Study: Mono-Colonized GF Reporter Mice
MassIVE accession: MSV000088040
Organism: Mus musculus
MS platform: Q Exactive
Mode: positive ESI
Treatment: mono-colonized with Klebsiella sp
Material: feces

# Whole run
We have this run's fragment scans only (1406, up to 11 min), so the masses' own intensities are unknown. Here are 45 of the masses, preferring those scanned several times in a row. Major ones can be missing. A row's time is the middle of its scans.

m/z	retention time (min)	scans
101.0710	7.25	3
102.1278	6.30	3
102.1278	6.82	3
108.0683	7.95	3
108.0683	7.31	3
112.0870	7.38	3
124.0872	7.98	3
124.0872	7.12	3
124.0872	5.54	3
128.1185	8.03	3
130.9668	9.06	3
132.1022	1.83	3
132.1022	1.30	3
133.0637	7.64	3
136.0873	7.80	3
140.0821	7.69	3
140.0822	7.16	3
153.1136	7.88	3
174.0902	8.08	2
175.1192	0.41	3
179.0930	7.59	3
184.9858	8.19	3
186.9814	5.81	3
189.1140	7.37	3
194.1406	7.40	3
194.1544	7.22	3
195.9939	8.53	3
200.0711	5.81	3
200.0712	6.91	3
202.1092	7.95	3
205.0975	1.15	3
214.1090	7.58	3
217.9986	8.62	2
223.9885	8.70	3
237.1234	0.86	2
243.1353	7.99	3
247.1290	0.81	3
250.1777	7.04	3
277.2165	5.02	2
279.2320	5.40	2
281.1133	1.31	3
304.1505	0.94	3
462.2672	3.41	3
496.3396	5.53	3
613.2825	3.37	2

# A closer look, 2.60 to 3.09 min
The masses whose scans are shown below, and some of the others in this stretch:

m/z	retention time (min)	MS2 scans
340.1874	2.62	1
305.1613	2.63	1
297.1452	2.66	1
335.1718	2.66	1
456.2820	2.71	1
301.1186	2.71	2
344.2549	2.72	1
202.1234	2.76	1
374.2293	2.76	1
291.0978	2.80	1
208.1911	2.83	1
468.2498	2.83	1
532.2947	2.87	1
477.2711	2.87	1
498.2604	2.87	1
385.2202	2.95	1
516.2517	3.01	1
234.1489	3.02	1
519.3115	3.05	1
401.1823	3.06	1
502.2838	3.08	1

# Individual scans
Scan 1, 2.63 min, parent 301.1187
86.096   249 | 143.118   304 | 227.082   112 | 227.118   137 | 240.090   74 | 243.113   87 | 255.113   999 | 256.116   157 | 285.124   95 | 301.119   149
Likely formula C16H16N2O4 ([M+H]+, ion C16H17N2O4+).
Annotated peaks:
- 227.082 C13H11N2O2+ (loss of C3H6O2)
- 227.118 C14H15N2O+ (loss of C2H2O3)
- 243.113 C14H15N2O2+ (loss of C2H2O2)
- 255.113 C15H15N2O2+ (loss of CH2O2)
- 301.119 precursor

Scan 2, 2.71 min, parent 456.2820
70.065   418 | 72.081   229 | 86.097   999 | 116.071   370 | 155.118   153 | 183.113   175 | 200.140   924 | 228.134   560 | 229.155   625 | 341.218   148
Likely formula C21H37N5O6 ([M+H]+, ion C21H38N5O6+).
Annotated peaks:
- 70.065 C4H8N+
- 72.081 C4H10N+
- 86.097 C5H12N+
- 116.071 C5H10NO2+
- 155.118 C8H15N2O+
- 183.113 C9H15N2O2+
- 200.140 C9H18N3O2+
- 228.134 C10H18N3O3+
- 229.155 C11H21N2O3+
- 341.218 C16H29N4O4+

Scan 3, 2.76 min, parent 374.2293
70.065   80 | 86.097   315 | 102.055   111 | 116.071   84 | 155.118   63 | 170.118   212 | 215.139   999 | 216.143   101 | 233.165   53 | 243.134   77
Likely formula C17H31N3O6 ([M+H]+, ion C17H32N3O6+). Class: Polypeptides.
Annotated peaks:
- 70.065 C4H8N+
- 86.097 C5H12N+
- 102.055 C4H8NO2+
- 116.071 C5H10NO2+
- 155.118 C8H15N2O+
- 170.118 C9H16NO2+
- 215.139 C10H19N2O3+
- 233.165 C14H21N2O+
- 243.134 C11H19N2O4+

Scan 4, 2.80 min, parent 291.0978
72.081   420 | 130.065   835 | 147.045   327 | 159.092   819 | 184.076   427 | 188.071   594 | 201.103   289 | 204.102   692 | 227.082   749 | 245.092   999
Level 4: C14H14N2O5 | [M+H]+.
Annotated peaks:
- 72.081 C4H10N+
- 130.065 C9H8N+
- 147.045 C9H7O2+
- 159.092 C10H11N2+
- 184.076 C12H10NO+
- 188.071 C11H10NO2+
- 201.103 C12H13N2O+ (loss of C2H2O4)
- 204.102 C12H14NO2+ (loss of C2HNO3)
- 227.082 C13H11N2O2+ (loss of CH2O2 + H2O)
- 245.092 C13H13N2O3+ (loss of CH2O2)

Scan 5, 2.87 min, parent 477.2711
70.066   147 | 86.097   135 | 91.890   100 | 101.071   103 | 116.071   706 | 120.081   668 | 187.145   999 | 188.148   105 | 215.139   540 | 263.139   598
Likely formula C24H36N4O6 ([M+H]+, ion C24H37N4O6+). Class: Polypeptides.
Annotated peaks:
- 70.066 C4H8N+
- 86.097 C5H12N+
- 101.071 C4H9N2O+
- 116.071 C5H10NO2+
- 120.081 C8H10N+
- 187.145 C9H19N2O2+
- 215.139 C10H19N2O3+
- 263.139 C14H19N2O3+
Ranked candidates for C24H36N4O6 [M+H]+:
- CCC(C)C(NC(=O)C(N)C(C)O)C(=O)NC(Cc1ccccc1)C(=O)N1CCCC1C(=O)O (in silico) (19%)
- CC(C)CC(NC(=O)C(N)C(C)O)C(=O)NC(Cc1ccccc1)C(=O)N1CCCC1C(=O)O (in silico) (3%)
- something else (78%)

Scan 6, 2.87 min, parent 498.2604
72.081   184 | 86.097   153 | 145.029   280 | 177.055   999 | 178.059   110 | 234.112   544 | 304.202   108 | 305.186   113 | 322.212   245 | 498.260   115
Likely formula C27H35N3O6 ([M+H]+, ion C27H36N3O6+). Class: Cinnamic acids and derivatives.
Annotated peaks:
- 72.081 C4H10N+
- 86.097 C5H12N+
- 145.029 C9H5O2+
- 177.055 C10H9O3+
- 234.112 C13H16NO3+
- 304.202 C17H26N3O2+
- 305.186 C17H25N2O3+
- 322.212 C17H28N3O3+
- 498.260 precursor
Ranked candidates for C27H35N3O6 [M+H]+:
- COc1cc(C=CC(=O)NCCCN(CCCCN)C(=O)C=Cc2ccc(O)c(OC)c2)ccc1O (29%)
- Di-feruloyl-spermidine, COc1cc(C=CC(=O)NCCCCNCCCNC(=O)C=Cc2ccc(O)c(OC)c2)ccc1O (17%)
- COc1cc(C=CC(=O)NCCCCN(CCCN)C(=O)C=Cc2ccc(O)c(OC)c2)ccc1O (5%)
- something else (49%)

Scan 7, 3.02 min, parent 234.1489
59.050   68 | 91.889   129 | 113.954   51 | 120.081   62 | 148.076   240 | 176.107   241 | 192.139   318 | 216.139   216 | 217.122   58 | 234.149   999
The ion is C14H20NO2+.
Annotated peaks:
- 59.050 C3H7O+
- 120.081 C8H10N+
- 148.076 C9H10NO+ (loss of C5H10O)
- 176.107 C11H14NO+ (loss of C3H6O)
- 192.139 C12H18NO+ (loss of C2H2O)
- 216.139 C14H18NO+ (loss of H2O)
- 217.122 C14H17O2+ (loss of NH3)
- 234.149 precursor

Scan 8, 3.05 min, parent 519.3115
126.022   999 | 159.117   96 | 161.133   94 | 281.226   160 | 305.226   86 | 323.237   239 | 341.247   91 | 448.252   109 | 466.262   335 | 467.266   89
Likely formula C25H43NO7S ([M+NH4]+, ion C25H47N2O7S+). Class: Steroids and steroid derivatives.
Annotated peaks:
- 126.022 C2H8NO3S+
- 159.117 C12H15+
- 161.133 C12H17+
- 281.226 C21H29+
- 341.247 C23H33O2+
- 448.252 C25H38NO4S+
- 466.262 C25H40NO5S+ (loss of 2 H2O + NH3)
Ranked candidates for C25H43NO7S [M+NH4]+:
- CC(CC(=O)NCCS(=O)(=O)O)C1CCC2C3C(O)C(O)C4CC(O)CCC4(C)C3CCC12C (in silico) (10%)
- CC(CC(=O)NCCS(=O)(=O)O)C1CCC2C3C(O)CC4CC(O)CCC4(C)C3CC(O)C12C (8%)
- something else (82%)

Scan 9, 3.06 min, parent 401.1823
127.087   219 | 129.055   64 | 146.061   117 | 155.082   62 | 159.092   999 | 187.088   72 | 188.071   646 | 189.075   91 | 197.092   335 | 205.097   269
Likely formula C20H24N4O5 ([M+H]+, ion C20H25N4O5+). Class: Carboxylic acids and derivatives.
Annotated peaks:
- 127.087 C6H11N2O+
- 129.055 C6H9O3+
- 146.061 C9H8NO+
- 155.082 C7H11N2O2+
- 159.092 C10H11N2+
- 187.088 C11H11N2O+
- 188.071 C11H10NO2+
- 197.092 C9H13N2O3+
- 205.097 C11H13N2O2+
Ranked candidates for C20H24N4O5 [M+H]+:
- CC(C)C1N=C(O)C(CC(=O)NC(Cc2c[nH]c3ccccc23)C(=O)O)N=C1O (in silico) (6%)
- CC=C(NC(=O)C(C)NC(C)=O)C(=O)NC(Cc1c[nH]c2ccccc12)C(=O)O (in silico) (4%)
- something else (90%)

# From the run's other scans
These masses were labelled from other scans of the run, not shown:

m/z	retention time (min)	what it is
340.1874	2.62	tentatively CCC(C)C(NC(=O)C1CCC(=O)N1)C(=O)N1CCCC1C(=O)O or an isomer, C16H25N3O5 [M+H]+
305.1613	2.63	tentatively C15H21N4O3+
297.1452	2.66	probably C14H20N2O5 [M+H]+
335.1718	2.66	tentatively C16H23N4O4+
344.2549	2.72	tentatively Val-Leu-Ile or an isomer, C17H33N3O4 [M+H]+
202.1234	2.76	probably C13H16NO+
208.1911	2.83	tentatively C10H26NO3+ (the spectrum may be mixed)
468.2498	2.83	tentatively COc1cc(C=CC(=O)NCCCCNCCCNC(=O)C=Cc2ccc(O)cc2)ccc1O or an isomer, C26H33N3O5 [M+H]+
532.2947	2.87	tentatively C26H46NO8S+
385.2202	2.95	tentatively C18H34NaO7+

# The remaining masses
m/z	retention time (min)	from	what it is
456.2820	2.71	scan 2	probably C21H37N5O6 [M+H]+
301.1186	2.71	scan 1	probably C16H16N2O4 [M+H]+
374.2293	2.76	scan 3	probably C17H31N3O6 [M+H]+
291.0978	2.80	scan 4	probably C14H14N2O5 [M+H]+
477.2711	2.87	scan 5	probably C24H36N4O6 [M+H]+
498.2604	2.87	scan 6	probably C27H35N3O6 [M+H]+
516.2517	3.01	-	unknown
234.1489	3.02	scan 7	C14H20NO2+
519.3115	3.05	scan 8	probably C25H43NO7S [M+NH4]+
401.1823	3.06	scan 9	probably C20H24N4O5 [M+H]+
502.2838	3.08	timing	probably [M+H]+ of the molecule that gives 519.3115 (C25H43NO7S)

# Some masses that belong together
- At 3.05 min, 2 masses probably come from one molecule, C25H43NO7S: 519.3115 [M+NH4]+ and 502.2838 [M+H]+.